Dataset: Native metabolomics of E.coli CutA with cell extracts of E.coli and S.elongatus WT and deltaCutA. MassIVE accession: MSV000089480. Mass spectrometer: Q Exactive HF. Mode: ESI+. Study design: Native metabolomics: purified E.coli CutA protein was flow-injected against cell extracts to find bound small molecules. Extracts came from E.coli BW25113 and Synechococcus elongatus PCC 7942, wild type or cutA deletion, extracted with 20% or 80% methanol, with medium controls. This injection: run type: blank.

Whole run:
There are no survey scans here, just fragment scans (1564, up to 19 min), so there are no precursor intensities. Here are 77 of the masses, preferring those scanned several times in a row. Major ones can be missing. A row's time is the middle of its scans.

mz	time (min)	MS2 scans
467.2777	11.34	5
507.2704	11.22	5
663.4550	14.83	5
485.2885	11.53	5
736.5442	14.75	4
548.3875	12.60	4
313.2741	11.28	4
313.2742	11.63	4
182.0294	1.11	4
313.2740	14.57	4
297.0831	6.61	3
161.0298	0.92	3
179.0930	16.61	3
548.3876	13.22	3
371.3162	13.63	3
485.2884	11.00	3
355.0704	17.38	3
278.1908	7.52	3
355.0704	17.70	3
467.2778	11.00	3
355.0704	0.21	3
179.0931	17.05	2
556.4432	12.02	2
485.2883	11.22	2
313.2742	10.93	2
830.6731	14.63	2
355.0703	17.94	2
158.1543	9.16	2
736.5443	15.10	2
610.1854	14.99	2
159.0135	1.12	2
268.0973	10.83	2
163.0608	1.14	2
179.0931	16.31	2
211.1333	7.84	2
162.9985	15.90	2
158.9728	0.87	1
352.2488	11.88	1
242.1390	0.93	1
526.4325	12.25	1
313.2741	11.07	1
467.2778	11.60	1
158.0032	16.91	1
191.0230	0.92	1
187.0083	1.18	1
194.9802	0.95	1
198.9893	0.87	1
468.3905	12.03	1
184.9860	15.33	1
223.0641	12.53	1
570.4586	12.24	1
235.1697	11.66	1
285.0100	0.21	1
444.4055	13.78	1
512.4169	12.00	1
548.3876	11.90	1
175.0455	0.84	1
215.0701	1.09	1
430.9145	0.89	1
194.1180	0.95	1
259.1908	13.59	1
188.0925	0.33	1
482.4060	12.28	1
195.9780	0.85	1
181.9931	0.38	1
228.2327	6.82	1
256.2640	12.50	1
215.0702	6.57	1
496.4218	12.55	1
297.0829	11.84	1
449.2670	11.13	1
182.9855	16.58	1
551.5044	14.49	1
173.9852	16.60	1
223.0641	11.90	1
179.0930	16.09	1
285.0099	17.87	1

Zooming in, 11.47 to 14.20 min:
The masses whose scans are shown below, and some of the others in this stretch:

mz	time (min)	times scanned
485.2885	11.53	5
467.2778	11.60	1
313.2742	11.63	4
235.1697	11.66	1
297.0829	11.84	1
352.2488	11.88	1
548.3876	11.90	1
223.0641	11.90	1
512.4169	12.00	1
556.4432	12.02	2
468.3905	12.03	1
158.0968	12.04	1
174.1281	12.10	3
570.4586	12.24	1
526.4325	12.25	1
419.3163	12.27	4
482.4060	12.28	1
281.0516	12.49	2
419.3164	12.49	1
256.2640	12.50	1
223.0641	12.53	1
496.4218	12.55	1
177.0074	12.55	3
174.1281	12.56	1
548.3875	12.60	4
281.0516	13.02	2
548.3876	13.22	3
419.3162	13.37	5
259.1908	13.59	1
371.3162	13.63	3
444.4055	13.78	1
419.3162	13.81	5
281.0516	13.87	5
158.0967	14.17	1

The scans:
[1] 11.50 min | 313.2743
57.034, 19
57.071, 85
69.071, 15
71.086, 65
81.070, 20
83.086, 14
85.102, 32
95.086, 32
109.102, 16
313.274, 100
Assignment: Likely the lipid MG 16:0 (C19H38O4, [M+H-H2O]+). Estimated probability 0.82.
Peaks:
  57.034 C3H5O+
  57.071 C4H9+
  69.071 C5H9+
  71.086 C5H11+
  81.070 C6H9+
  83.086 C6H11+
  85.102 C6H13+
  95.086 C7H11+
  109.102 C8H13+
  313.274 C19H37O3+ (precursor)

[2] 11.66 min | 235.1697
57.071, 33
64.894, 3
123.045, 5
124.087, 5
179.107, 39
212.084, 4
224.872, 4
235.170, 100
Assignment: Likely 3,5-Ditert-butyl-4-hydroxybenzaldehyde, CC(C)(C)c1cc(C=O)cc(C(C)(C)C)c1O (C15H22O2, [M+H]+). Estimated probability 0.87.
Possible structures for C15H22O2 [M+H]+ (probability):
  3,5-Ditert-butyl-4-hydroxybenzaldehyde, CC(C)(C)c1cc(C=O)cc(C(C)(C)C)c1O (0.87)
  3,5-Di-tert-butylsalicylaldehyde, CC(C)(C)c1cc(C=O)c(O)c(C(C)(C)C)c1 (0.06)
  none of these (0.07)
Peaks:
  57.071 C4H9+ from *C(C)(C)C
  123.045 C7H7O2+ (C8H16 lost)
  179.107 C11H15O2+ from *c1cc(C=O)cc(C(C)(C)C)c1O
  235.170 C15H23O2+ (precursor)

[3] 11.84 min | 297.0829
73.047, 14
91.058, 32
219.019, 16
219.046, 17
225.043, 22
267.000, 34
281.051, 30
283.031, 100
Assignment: Likely iron adduct ion: FeC10H25O4S+. Estimated probability 0.68.

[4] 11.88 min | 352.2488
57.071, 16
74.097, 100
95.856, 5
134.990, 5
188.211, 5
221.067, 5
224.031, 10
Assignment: Tentative composition C20H34NO4+. Estimated probability 0.90.
Peaks:
  57.071 C4H9+
  74.097 C4H12N+

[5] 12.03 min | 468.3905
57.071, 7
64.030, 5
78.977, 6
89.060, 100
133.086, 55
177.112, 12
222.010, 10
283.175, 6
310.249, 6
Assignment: Ion C24H54NO7+, likely [M+NH4]+ of C24H50O7; structure open. Estimated probability 0.87.
Possible structures for C24H50O7 [M+NH4]+ (probability):
  Hexaethylene glycol monododecyl ether, CCCCCCCCCCCCOCCOCCOCCOCCOCCOCCO (0.15)
  CCCCCCCCCCC(C)OCCOCCOCCOCCOCCOCCO (in silico) (0.05)
  CCCCCCCC(CCCC)OCCOCCOCCOCCOCCOCCO (0.04)
  none of these (0.76)
Peaks:
  57.071 C4H9+
  283.175 C12H27O7+ (C12H27N lost)

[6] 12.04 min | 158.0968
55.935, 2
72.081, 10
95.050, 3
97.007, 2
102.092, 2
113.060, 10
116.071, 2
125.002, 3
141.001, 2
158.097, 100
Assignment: Tentative composition C11H12N+. May be an in-source fragment.

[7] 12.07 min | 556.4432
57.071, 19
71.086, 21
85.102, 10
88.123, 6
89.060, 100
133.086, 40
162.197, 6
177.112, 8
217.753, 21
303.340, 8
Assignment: [M+NH4]+ of C28H58O9; a weak lead is Octaethylene glycol monododecyl ether, CCCCCCCCCCCCOCCOCCOCCOCCOCCOCCOCCOCCO or something close to it. Estimated probability 0.55.
Peaks:
  57.071 C4H9+
  71.086 C5H11+
  85.102 C6H13+
  89.060 C4H9O2+
  133.086 C6H13O3+
  177.112 C8H17O4+

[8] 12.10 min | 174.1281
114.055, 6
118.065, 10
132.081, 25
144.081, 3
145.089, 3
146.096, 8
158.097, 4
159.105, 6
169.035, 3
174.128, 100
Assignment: Likely 2,2,4-Trimethyl-1,2-dihydroquinoline, CC1=CC(C)(C)Nc2ccccc21 (C12H15N, [M+H]+). Estimated probability 0.84.
Possible structures for C12H15N [M+H]+ (probability):
  2,2,4-Trimethyl-1,2-dihydroquinoline, CC1=CC(C)(C)Nc2ccccc21 (0.84)
  none of these (0.16)
Peaks:
  118.065 C8H8N+ (C4H8 lost)
  132.081 C9H10N+ (C3H6 lost)
  144.081 C10H10N+ (C2H6 lost)
  145.089 C10H11N+•
  146.096 C10H12N+ (C2H4 lost)
  158.097 C11H12N+ (CH4 lost)
  159.105 C11H13N+•
  174.128 C12H16N+ (precursor)

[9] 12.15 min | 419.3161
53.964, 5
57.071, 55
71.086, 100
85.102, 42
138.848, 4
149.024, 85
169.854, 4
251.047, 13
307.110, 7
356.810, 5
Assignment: Small ions: 149.024 C8H5O3+, 85.102 C6H13+. Commonly read as 149.024 (phthalate), though other structures fit. No confident formula. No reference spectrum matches.

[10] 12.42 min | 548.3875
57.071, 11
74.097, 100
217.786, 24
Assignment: Small ions: 74.097 C4H12N+, 57.071 C4H9+. No confident formula. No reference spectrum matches.

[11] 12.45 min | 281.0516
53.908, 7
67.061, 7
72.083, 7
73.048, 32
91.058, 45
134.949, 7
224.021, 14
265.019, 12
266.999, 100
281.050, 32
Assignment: Likely siloxane background ion. Estimated probability 0.95.

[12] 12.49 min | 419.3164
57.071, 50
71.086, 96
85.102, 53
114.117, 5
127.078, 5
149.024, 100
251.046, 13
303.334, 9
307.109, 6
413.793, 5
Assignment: Ranked ion formulas (unconfirmed): C26H43O4+, score 0.89. If right, neutral C26H42O4, [M+H]+. Under C26H43O4+: peaks explained: 149.024 C8H5O3+, 85.102 C6H13+, 71.086 C5H11+, 57.071 C4H9+. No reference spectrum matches.

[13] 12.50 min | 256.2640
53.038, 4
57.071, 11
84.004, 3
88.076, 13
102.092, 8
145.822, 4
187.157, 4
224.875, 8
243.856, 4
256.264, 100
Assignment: [M+H]+ of C16H33NO; a weak lead is 4-Dodecylmorpholine, CCCCCCCCCCCCN1CCOCC1 or something close to it. Estimated probability 0.57.
Peaks:
  53.038 C4H5+
  57.071 C4H9+ (C12H25NO lost)
  88.076 C4H10NO+ (C12H24 lost)
  102.092 C5H12NO+ (C11H22 lost)
  256.264 C16H34NO+ (precursor)

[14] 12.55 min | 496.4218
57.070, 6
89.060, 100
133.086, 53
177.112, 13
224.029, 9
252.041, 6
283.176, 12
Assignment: Ion C26H58NO7+, likely [M+NH4]+ of C26H54O7; structure open. Estimated probability 0.90. Class: Organooxygen compounds.
Peaks:
  57.070 C4H9+
  283.176 C12H27O7+

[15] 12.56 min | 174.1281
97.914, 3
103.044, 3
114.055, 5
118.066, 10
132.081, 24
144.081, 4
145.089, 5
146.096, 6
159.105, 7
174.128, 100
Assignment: Likely 2,2,4-Trimethyl-1,2-dihydroquinoline, CC1=CC(C)(C)Nc2ccccc21 (C12H15N, [M+H]+). Estimated probability 0.83.
Possible structures for C12H15N [M+H]+ (probability):
  2,2,4-Trimethyl-1,2-dihydroquinoline, CC1=CC(C)(C)Nc2ccccc21 (0.83)
  none of these (0.17)
Peaks:
  118.066 C8H8N+ (C4H8 lost)
  132.081 C9H10N+ (C3H6 lost)
  144.081 C10H10N+ (C2H6 lost)
  145.089 C10H11N+•
  146.096 C10H12N+ (C2H4 lost)
  159.105 C11H13N+•
  174.128 C12H16N+ (precursor)

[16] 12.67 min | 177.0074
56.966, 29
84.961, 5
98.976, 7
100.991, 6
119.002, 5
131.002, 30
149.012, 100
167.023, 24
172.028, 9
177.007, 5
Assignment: Likely calcium adduct ion: CaC4H9O5+. Estimated probability 0.97.

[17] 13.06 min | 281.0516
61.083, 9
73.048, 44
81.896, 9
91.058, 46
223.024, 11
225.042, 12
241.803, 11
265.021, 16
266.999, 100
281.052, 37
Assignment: Likely siloxane background ion. Estimated probability 0.95.

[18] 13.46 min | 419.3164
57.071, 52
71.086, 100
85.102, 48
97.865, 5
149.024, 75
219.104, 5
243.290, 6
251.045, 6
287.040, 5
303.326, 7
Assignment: Small ions: 149.024 C8H5O3+, 85.102 C6H13+, 71.086 C5H11+. Commonly read as 149.024 (phthalate), though other structures fit. No confident formula. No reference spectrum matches.

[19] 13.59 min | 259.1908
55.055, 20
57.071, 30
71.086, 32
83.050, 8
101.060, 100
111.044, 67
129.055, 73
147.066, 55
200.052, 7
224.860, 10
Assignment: Likely Mono(2-ethylhexyl) adipate, CCCCC(CC)COC(=O)CCCCC(=O)O or a close isomer (C14H26O4, [M+H]+). Estimated probability 0.83.
Possible structures for C14H26O4 [M+H]+ (probability):
  Mono(2-ethylhexyl) adipate, CCCCC(CC)COC(=O)CCCCC(=O)O (0.40)
  Diisobutyl adipate, CC(C)COC(=O)CCCCC(=O)OCC(C)C (0.04)
  none of these (0.56)
Peaks:
  55.055 C4H7+
  57.071 C4H9+
  71.086 C5H11+ (C9H16O4 lost)
  83.050 C5H7O+ (C9H20O3 lost)
  101.060 C5H9O2+ (C9H18O2 lost)
  111.044 C6H7O2+
  129.055 C6H9O3+ (C8H18O lost)
  147.066 C6H11O4+ (C8H16 lost)

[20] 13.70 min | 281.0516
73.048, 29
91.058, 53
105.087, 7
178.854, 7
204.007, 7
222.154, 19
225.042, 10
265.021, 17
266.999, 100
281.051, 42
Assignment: Likely siloxane background ion. Estimated probability 0.95.

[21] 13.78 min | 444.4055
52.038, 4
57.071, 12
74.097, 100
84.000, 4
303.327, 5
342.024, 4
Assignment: Ion formula C26H54NO4+; adduct and structure open. This scan alone may not settle the call. Estimated probability 0.91.
Possible structures for C26H53NO4 [M+H]+ (probability):
  (1-hydroxy-3-octadecoxypropan-2-yl) N-butylcarbamate, CCCCCCCCCCCCCCCCCCOCC(CO)OC(=O)NCCCC (0.10)
  none of these (0.90)
Peaks:
  57.071 C4H9+
  74.097 C4H12N+

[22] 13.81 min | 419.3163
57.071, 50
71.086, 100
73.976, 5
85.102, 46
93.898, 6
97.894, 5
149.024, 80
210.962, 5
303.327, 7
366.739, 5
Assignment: Small ions: 85.102 C6H13+, 71.086 C5H11+. No confident formula. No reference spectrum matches.

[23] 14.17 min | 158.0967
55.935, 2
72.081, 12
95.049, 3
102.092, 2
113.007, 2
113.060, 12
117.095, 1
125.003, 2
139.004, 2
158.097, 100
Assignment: No confident formula. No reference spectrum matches.

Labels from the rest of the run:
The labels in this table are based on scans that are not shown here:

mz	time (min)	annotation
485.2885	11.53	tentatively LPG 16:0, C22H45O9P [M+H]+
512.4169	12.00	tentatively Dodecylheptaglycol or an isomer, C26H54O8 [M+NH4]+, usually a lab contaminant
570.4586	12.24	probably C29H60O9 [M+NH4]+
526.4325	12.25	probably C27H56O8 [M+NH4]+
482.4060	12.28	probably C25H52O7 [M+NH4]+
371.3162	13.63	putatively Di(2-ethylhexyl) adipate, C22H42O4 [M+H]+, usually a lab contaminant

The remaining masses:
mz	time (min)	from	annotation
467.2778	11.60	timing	probably [M+H-H2O]+ of the molecule that gives 485.2885 (tentatively LPG 16:0)
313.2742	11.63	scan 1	likely MG 16:0, C19H38O4 [M+H-H2O]+
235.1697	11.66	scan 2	likely 3,5-Ditert-butyl-4-hydroxybenzaldehyde, C15H22O2 [M+H]+, usually a lab contaminant
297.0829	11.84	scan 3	probably an iron adduct ion
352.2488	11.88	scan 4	tentatively C20H34NO4+
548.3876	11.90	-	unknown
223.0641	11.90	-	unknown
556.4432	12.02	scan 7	tentatively Octaethylene glycol monododecyl ether or an isomer, C28H58O9 [M+NH4]+, usually a lab contaminant
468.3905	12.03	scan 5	probably C24H50O7 [M+NH4]+
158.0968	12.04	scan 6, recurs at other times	tentatively C11H12N+ (perhaps background, or a peak's tail)
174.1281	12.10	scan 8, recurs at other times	likely 2,2,4-Trimethyl-1,2-dihydroquinoline, C12H15N [M+H]+, usually a lab contaminant (perhaps background, or a peak's tail)
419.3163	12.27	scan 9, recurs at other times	unknown (perhaps background, or a peak's tail)
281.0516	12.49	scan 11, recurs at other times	probably a siloxane background ion (perhaps background, or a peak's tail)
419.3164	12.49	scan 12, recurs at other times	unknown (perhaps background, or a peak's tail)
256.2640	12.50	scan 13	tentatively 4-Dodecylmorpholine or an isomer, C16H33NO [M+H]+, usually a lab contaminant
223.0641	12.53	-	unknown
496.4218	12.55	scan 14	probably C26H54O7 [M+NH4]+
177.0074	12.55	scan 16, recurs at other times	probably a calcium adduct ion (perhaps background, or a peak's tail)
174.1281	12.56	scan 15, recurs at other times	likely 2,2,4-Trimethyl-1,2-dihydroquinoline, C12H15N [M+H]+, usually a lab contaminant (perhaps background, or a peak's tail)
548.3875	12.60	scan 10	unknown
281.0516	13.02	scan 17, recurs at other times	probably a siloxane background ion (perhaps background, or a peak's tail)
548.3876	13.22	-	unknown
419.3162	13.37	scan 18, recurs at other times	unknown (perhaps background, or a peak's tail)
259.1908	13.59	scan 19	likely Mono(2-ethylhexyl) adipate or an isomer, C14H26O4 [M+H]+, usually a lab contaminant
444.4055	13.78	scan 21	probably C26H54NO4+
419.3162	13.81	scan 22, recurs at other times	unknown (perhaps background, or a peak's tail)
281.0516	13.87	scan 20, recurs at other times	probably a siloxane background ion (perhaps background, or a peak's tail)
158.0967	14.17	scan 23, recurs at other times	unknown (perhaps background, or a peak's tail)

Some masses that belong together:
- At 11.53 min, 2 masses probably come from one molecule, tentatively LPG 16:0 (C22H45O9P): 485.2885 [M+H]+ and 467.2778 [M+H-H2O]+.